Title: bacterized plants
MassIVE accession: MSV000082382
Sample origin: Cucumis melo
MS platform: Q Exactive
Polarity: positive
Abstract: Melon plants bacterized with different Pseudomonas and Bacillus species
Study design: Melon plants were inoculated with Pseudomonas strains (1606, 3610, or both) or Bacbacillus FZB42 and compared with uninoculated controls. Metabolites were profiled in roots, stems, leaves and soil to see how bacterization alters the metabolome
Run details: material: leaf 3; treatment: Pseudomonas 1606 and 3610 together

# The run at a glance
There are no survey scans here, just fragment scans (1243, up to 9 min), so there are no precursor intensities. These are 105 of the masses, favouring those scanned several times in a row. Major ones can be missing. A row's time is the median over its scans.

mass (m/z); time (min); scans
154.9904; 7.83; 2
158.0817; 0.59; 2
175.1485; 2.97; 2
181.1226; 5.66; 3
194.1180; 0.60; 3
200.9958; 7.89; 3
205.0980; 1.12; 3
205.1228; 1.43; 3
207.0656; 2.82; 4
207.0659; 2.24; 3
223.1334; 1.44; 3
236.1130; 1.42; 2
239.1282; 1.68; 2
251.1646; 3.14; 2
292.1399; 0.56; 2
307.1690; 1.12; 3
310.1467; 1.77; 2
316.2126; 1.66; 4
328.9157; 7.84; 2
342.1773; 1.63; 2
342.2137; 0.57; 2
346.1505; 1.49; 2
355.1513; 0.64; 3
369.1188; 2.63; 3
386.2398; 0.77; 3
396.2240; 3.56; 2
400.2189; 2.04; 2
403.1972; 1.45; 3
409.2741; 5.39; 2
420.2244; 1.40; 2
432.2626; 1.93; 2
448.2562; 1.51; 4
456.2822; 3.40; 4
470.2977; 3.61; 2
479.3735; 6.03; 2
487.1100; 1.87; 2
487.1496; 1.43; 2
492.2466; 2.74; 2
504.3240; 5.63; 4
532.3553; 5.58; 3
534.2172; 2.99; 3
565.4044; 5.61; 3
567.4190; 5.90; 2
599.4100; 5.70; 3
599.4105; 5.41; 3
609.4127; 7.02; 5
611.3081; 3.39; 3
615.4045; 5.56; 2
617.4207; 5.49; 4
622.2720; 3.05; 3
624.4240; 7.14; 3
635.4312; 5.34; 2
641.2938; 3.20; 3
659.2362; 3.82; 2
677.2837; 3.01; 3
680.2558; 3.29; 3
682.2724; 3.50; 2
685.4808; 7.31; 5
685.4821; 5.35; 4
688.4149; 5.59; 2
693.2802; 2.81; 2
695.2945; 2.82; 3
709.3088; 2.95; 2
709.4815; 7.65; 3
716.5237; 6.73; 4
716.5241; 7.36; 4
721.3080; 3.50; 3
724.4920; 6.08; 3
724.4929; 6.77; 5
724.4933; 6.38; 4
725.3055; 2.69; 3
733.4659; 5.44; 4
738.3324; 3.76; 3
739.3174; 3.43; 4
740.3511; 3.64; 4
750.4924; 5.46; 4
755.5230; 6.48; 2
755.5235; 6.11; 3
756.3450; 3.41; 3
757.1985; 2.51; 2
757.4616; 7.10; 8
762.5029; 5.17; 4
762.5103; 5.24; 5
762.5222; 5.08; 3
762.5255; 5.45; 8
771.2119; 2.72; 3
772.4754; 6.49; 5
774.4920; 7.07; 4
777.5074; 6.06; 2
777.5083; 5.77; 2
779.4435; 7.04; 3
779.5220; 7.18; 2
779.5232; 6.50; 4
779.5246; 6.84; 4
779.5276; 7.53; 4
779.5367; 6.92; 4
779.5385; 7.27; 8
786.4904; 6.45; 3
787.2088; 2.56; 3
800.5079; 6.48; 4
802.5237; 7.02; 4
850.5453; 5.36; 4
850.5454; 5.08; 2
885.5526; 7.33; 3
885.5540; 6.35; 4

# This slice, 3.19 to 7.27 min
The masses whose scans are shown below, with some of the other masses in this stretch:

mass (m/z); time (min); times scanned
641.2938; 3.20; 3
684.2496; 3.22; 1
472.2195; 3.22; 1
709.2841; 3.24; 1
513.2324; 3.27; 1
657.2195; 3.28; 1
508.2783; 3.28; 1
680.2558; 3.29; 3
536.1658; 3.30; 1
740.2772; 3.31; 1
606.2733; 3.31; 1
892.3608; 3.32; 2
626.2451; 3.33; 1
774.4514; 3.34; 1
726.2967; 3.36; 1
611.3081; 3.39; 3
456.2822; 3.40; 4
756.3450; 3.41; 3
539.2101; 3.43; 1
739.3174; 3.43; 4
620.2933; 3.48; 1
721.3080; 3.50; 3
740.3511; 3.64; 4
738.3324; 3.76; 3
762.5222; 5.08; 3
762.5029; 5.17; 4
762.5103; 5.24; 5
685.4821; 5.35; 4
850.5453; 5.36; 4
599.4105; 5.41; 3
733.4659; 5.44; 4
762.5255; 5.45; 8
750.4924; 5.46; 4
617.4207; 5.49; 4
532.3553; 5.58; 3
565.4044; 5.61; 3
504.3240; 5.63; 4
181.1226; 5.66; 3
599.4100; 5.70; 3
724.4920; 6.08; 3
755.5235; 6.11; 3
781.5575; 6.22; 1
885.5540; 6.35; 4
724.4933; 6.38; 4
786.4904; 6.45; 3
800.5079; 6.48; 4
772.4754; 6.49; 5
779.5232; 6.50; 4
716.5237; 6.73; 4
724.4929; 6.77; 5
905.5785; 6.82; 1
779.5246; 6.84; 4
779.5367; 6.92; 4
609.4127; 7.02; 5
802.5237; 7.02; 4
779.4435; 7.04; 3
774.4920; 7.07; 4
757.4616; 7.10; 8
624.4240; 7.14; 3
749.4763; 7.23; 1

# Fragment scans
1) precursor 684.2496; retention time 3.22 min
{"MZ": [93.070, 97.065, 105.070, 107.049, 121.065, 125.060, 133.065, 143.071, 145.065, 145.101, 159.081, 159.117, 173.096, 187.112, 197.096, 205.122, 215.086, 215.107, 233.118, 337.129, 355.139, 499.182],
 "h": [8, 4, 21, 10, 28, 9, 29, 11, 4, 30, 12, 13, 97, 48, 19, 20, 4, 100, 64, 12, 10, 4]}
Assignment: Best ion formula, uncertain: C31H42NO16+.
Fragment ions: 93.070 C7H9+; 97.065 C6H9O+; 105.070 C8H9+; 107.049 C7H7O+; 121.065 C8H9O+; 125.060 C7H9O2+; 133.065 C9H9O+; 143.071 C7H11O3+; 145.101 C11H13+; 159.081 C11H11O+; 159.117 C12H15+; 173.096 C12H13O+; 187.112 C13H15O+; 197.096 C14H13O+; 205.122 C13H17O2+; 215.086 C17H11+; 215.107 C14H15O2+; 233.118 C14H17O3+; 337.129 C17H21O7+; 355.139 C17H23O8+

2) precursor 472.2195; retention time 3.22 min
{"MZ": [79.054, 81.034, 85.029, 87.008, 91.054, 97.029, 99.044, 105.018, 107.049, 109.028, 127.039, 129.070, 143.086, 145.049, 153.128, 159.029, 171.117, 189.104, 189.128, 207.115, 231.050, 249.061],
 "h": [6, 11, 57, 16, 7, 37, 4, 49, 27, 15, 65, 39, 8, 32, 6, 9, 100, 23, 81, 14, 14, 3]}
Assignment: Best ion formula, uncertain: C22H34NO10+.
Fragment ions: 79.054 C6H7+; 81.034 C5H5O+; 85.029 C4H5O2+; 87.008 C3H3O3+; 91.054 C7H7+; 97.029 C5H5O2+; 105.018 C3H5O4+; 107.049 C7H7O+; 109.028 C6H5O2+; 127.039 C6H7O3+; 129.070 C10H9+; 143.086 C11H11+; 145.049 C6H9O4+; 153.128 C10H17O+; 159.029 C6H7O5+; 171.117 C13H15+; 189.128 C13H17O+; 231.050 C9H11O7+

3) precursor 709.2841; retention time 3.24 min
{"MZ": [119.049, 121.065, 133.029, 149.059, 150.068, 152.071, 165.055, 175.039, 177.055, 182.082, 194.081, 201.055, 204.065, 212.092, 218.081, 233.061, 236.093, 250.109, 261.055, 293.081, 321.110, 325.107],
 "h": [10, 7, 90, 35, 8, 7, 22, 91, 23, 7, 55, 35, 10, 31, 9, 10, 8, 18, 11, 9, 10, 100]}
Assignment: By mass alone: 152.071 C8H10NO2+, 121.065 C8H9O+.

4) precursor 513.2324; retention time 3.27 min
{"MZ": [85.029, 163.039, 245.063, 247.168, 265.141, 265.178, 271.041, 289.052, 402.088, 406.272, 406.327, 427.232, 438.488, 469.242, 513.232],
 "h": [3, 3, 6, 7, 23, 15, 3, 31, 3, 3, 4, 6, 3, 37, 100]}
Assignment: Neutral losses: CO2 to 469.242, C3H2O3 to 427.232. By mass alone: 85.029 C4H5O2+. Tentative formulas, best first: C23H38NaO11+ 0.41.

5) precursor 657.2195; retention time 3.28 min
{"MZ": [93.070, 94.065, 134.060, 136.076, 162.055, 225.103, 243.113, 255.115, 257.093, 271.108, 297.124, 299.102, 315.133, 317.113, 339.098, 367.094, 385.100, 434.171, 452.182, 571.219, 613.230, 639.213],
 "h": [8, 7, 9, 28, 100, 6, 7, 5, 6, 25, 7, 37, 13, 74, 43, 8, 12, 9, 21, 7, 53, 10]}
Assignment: Neutral losses: CO2 to 613.230. By mass alone: 136.076 C8H10NO+, 94.065 C6H8N+, 93.070 C7H9+.

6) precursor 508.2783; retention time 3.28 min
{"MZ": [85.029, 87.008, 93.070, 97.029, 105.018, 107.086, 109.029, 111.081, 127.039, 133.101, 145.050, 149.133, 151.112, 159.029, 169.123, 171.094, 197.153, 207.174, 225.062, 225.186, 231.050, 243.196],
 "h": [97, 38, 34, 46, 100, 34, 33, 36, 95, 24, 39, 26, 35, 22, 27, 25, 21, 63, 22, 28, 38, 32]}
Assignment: By mass alone: 151.112 C10H15O+, 149.133 C11H17+, 133.101 C10H13+, 111.081 C7H11O+, 109.029 C6H5O2+, 107.086 C8H11+, 105.018 C3H5O4+, 97.029 C5H5O2+, 93.070 C7H9+, 87.008 C3H3O3+, 85.029 C4H5O2+.

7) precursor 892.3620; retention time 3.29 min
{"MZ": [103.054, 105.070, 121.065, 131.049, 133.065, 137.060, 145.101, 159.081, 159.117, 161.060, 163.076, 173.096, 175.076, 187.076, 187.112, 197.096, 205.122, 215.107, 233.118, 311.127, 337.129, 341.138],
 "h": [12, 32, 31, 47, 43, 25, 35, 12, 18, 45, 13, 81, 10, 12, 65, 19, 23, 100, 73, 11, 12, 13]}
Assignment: Best ion formula, uncertain: C43H58NO19+. This scan alone may not settle the call.
Fragment ions: 103.054 C8H7+; 105.070 C8H9+; 121.065 C8H9O+; 131.049 C9H7O+; 133.065 C9H9O+; 137.060 C8H9O2+; 145.101 C11H13+; 159.081 C11H11O+; 159.117 C12H15+; 161.060 C10H9O2+; 163.076 C10H11O2+; 173.096 C12H13O+; 175.076 C11H11O2+; 187.076 C12H11O2+; 187.112 C13H15O+; 197.096 C14H13O+; 205.122 C13H17O2+; 215.107 C14H15O2+; 233.118 C14H17O3+; 311.127 C19H19O4+; 337.129 C17H21O7+; 341.138 C20H21O5+

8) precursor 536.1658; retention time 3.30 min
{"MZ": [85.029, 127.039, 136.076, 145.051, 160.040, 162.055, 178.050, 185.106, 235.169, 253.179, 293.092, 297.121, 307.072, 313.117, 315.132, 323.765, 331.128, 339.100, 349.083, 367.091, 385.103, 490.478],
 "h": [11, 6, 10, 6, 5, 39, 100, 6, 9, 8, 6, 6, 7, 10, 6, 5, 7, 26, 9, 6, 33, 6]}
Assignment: By mass alone: 127.039 C6H7O3+, 85.029 C4H5O2+.

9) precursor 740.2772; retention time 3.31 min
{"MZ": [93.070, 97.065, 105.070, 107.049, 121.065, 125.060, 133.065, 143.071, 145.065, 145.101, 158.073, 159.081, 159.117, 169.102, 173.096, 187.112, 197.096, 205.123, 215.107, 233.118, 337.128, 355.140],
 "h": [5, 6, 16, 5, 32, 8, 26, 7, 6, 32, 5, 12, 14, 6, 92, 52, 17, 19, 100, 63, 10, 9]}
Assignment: Tentative formulas, best first: C34H46NO17+ 0.80. If right, neutral C34H42O17, [M+NH4]+. Assuming C34H46NO17+: fragments: 355.140 C17H23O8+, 337.128 C17H21O7+, 233.118 C14H17O3+, 215.107 C14H15O2+, 205.123 C13H17O2+, 197.096 C14H13O+, 187.112 C13H15O+, 173.096 C12H13O+, 169.102 C13H13+, 159.117 C12H15+, 159.081 C11H11O+, 145.101 C11H13+, 145.065 C10H9O+, 143.071 C7H11O3+, 133.065 C9H9O+, 125.060 C7H9O2+, 121.065 C8H9O+, 107.049 C7H7O+, 105.070 C8H9+, 97.065 C6H9O+, 93.070 C7H9+.

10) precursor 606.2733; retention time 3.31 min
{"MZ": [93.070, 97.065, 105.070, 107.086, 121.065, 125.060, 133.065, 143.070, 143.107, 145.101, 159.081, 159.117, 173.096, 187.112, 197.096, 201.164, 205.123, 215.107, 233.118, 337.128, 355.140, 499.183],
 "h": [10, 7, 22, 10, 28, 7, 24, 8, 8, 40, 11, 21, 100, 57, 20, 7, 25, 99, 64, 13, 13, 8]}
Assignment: By mass alone: 159.117 C12H15+, 145.101 C11H13+, 143.070 C7H11O3+, 107.086 C8H11+, 105.070 C8H9+, 97.065 C6H9O+, 93.070 C7H9+. Tentative formulas, best first: C27H44NO14+ 0.14.

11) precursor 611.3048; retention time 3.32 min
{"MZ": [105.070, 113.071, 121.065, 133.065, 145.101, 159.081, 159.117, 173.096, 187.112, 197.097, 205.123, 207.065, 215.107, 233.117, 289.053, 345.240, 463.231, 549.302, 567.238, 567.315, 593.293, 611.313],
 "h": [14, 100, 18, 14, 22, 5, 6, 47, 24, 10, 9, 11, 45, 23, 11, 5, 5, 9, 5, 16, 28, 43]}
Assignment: C29H48NaO12+; most likely C29H48O12 as [M+Na]+. No structure assigned. Likely class: Prenol lipids. This scan alone may not settle the call.
Fragment ions: 105.070 C8H9+; 121.065 C8H9O+; 133.065 C9H9O+; 145.101 C11H13+; 159.081 C11H11O+; 159.117 C12H15+; 173.096 C12H13O+; 187.112 C13H15O+; 197.097 C14H13O+; 205.123 C13H17O2+; 207.065 C11H11O4+; 215.107 C14H15O2+; 233.117 C14H17O3+; 289.053 C9H14NaO9+; 345.240 C20H34NaO3+; 463.231 C23H36NaO8+; 549.302 C28H46NaO9+; 567.315 C28H48NaO10+; 593.293 C29H46NaO11+

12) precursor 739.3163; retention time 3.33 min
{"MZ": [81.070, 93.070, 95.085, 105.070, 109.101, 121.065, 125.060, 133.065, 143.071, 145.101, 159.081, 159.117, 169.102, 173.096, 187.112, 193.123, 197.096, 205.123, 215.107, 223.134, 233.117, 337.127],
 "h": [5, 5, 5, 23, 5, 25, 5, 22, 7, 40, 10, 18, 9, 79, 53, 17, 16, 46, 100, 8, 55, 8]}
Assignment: Best ion formula, uncertain: C36H51O16+. This ion alone may not settle the call.
Fragment ions: 81.070 C6H9+; 93.070 C7H9+; 95.085 C7H11+; 105.070 C8H9+; 109.101 C8H13+; 121.065 C8H9O+; 125.060 C7H9O2+; 133.065 C9H9O+; 143.071 C7H11O3+; 145.101 C11H13+; 159.081 C11H11O+; 159.117 C12H15+; 169.102 C13H13+; 173.096 C12H13O+; 187.112 C13H15O+; 193.123 C12H17O2+; 197.096 C14H13O+; 205.123 C13H17O2+; 215.107 C14H15O2+; 223.134 C13H19O3+; 233.117 C14H17O3+

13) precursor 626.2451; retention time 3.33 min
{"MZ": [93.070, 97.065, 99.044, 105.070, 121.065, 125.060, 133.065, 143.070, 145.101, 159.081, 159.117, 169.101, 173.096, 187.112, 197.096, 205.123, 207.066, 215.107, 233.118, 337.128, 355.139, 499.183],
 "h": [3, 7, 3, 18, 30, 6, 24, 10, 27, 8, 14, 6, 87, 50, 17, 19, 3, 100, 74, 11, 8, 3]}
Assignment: Best ion formula, uncertain: C29H40NO14+.
Fragment ions: 97.065 C6H9O+; 105.070 C8H9+; 121.065 C8H9O+; 125.060 C7H9O2+; 133.065 C9H9O+; 143.070 C7H11O3+; 145.101 C11H13+; 159.081 C11H11O+; 159.117 C12H15+; 169.101 C13H13+; 173.096 C12H13O+; 187.112 C13H15O+; 197.096 C14H13O+; 205.123 C13H17O2+; 215.107 C14H15O2+; 233.118 C14H17O3+; 337.128 C17H21O7+; 355.139 C17H23O8+

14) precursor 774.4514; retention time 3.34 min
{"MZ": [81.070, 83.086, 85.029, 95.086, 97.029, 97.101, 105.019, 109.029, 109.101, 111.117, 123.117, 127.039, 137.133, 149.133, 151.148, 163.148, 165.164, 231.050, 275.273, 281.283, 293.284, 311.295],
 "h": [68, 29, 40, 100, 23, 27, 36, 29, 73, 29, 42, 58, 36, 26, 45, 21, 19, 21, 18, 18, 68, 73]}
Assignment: By mass alone: 165.164 C12H21+, 163.148 C12H19+, 151.148 C11H19+, 149.133 C11H17+, 137.133 C10H17+, 127.039 C6H7O3+, 123.117 C9H15+, 111.117 C8H15+, 109.101 C8H13+, 109.029 C6H5O2+, 105.019 C3H5O4+, 97.101 C7H13+, 97.029 C5H5O2+, 95.086 C7H11+, 85.029 C4H5O2+, 83.086 C6H11+, 81.070 C6H9+.

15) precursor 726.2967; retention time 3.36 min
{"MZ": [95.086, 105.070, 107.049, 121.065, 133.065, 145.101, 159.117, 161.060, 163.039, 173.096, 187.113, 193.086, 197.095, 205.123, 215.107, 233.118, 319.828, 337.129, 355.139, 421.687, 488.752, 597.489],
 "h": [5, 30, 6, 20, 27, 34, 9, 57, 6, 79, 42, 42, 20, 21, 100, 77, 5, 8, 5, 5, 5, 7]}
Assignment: Tentative formulas, best first: C34H48NO16+ 0.56. If right, neutral C34H44O16, [M+NH4]+. Assuming C34H48NO16+: assigned ions: 355.139 C17H23O8+, 337.129 C17H21O7+, 233.118 C14H17O3+, 215.107 C14H15O2+, 205.123 C13H17O2+, 197.095 C14H13O+, 193.086 C11H13O3+, 187.113 C13H15O+, 173.096 C12H13O+, 163.039 C9H7O3+, 161.060 C10H9O2+, 159.117 C12H15+, 145.101 C11H13+, 133.065 C9H9O+, 121.065 C8H9O+, 107.049 C7H7O+, 105.070 C8H9+, 95.086 C7H11+.

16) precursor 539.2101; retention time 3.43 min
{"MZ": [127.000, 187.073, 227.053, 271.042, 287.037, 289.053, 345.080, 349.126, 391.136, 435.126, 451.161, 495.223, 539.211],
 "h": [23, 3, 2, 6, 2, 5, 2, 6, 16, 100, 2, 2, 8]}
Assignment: Tentative formulas, best first: C24H36NaO12+ 0.55. If right, neutral C24H36O12, [M+Na]+. Assuming C24H36NaO12+: assigned ions: 435.126 C19H24NaO10+, 391.136 C18H24NaO8+, 349.126 C16H22NaO7+, 289.053 C9H14NaO9+, 271.042 C9H12NaO8+, 127.000 C3H4NaO4+.

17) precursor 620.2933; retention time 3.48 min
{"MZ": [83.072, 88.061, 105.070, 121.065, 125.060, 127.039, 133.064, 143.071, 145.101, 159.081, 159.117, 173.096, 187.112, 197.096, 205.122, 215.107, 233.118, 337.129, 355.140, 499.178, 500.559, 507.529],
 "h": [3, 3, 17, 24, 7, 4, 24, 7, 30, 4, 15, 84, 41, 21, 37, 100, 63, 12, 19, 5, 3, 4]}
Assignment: Tentative formulas, best first: C28H46NO14+ 0.80. If right, neutral C28H42O14, [M+NH4]+. Assuming C28H46NO14+: assigned product ions: 355.140 C17H23O8+, 337.129 C17H21O7+, 233.118 C14H17O3+, 215.107 C14H15O2+, 205.122 C13H17O2+, 197.096 C14H13O+, 187.112 C13H15O+, 173.096 C12H13O+, 159.117 C12H15+, 159.081 C11H11O+, 145.101 C11H13+, 143.071 C7H11O3+, 133.064 C9H9O+, 127.039 C6H7O3+, 125.060 C7H9O2+, 121.065 C8H9O+, 105.070 C8H9+.

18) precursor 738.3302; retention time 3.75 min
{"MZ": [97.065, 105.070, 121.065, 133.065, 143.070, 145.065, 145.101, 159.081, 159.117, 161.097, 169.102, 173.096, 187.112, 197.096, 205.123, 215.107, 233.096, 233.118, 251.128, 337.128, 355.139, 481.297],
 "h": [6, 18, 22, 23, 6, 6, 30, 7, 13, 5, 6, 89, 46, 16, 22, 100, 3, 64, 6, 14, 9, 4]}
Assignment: By mass alone: 169.102 C13H13+, 159.117 C12H15+, 145.101 C11H13+, 121.065 C8H9O+, 105.070 C8H9+, 97.065 C6H9O+. Tentative formulas, best first: C43H48NO10+ 0.17.

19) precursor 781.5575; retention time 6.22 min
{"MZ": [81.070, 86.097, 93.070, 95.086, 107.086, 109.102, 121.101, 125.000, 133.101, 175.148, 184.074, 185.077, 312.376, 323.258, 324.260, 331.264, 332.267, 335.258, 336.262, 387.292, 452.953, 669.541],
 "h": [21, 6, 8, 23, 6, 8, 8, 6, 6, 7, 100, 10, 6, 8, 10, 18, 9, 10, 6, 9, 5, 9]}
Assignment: By mass alone: 133.101 C10H13+, 121.101 C9H13+, 109.102 C8H13+, 107.086 C8H11+, 95.086 C7H11+, 93.070 C7H9+, 86.097 C5H12N+, 81.070 C6H9+.

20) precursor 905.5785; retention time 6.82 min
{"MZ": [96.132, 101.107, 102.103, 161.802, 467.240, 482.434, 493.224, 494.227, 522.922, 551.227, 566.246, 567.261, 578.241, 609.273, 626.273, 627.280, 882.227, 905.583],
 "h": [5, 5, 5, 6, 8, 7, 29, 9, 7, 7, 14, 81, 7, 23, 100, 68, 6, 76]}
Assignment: By mass alone: 102.103 C4H12N3+, 101.107 C5H13N2+.

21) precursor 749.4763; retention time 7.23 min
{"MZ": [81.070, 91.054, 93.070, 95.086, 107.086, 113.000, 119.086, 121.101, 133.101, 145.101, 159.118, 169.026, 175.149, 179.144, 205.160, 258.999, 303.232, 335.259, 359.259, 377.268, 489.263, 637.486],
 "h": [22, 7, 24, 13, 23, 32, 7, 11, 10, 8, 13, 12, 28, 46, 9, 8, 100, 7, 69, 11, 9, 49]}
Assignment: By mass alone: 159.118 C12H15+, 145.101 C11H13+, 133.101 C10H13+, 121.101 C9H13+, 119.086 C9H11+, 107.086 C8H11+, 95.086 C7H11+, 93.070 C7H9+, 91.054 C7H7+, 81.070 C6H9+. Tentative formulas, best first: C42H70O9P+ 0.30.

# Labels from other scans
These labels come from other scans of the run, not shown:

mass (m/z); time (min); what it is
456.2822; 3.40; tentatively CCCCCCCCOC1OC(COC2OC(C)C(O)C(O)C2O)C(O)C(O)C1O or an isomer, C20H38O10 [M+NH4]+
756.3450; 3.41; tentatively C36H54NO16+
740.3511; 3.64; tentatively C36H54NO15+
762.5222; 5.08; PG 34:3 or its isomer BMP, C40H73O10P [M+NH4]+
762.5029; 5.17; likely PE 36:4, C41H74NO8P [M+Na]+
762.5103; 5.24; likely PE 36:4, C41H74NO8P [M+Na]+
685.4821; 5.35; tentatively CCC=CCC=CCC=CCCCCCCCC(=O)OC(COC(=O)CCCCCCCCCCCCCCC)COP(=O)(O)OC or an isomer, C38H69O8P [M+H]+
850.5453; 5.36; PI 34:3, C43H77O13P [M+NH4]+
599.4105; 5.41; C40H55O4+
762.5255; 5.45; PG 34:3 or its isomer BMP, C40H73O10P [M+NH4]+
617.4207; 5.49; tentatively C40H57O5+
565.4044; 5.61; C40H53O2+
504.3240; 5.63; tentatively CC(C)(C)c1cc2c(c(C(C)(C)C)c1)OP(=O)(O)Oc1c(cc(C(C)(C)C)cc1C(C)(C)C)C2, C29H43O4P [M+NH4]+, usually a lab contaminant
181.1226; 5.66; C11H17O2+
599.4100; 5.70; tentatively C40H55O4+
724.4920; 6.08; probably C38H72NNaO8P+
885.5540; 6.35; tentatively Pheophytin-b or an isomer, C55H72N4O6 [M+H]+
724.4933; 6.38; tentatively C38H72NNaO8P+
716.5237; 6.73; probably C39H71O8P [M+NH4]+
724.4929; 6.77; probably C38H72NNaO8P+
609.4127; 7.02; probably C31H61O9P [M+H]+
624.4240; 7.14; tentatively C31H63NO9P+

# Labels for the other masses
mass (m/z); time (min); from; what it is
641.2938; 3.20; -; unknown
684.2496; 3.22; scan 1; tentatively C31H42NO16+
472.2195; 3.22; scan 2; tentatively C22H34NO10+
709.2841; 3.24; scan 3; unknown
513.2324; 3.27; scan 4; unknown
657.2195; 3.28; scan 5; unknown
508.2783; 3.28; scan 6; unknown
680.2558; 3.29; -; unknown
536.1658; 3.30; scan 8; unknown
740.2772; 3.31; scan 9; unknown
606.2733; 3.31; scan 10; unknown
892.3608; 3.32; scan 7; tentatively C43H58NO19+
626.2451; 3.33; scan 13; tentatively C29H40NO14+
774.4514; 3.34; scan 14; unknown
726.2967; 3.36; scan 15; unknown
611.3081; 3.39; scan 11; probably C29H48O12 [M+Na]+
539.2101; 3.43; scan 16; unknown
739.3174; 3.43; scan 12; tentatively C36H51O16+
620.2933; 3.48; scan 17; unknown
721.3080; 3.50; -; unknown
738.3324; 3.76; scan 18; unknown
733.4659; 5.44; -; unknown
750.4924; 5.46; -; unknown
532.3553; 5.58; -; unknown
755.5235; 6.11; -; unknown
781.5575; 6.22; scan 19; unknown
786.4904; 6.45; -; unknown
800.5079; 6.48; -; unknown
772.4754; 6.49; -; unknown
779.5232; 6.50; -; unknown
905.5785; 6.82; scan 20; unknown
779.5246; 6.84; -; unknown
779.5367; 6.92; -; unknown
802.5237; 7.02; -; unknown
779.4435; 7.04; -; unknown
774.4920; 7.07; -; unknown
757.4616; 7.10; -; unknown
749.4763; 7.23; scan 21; unknown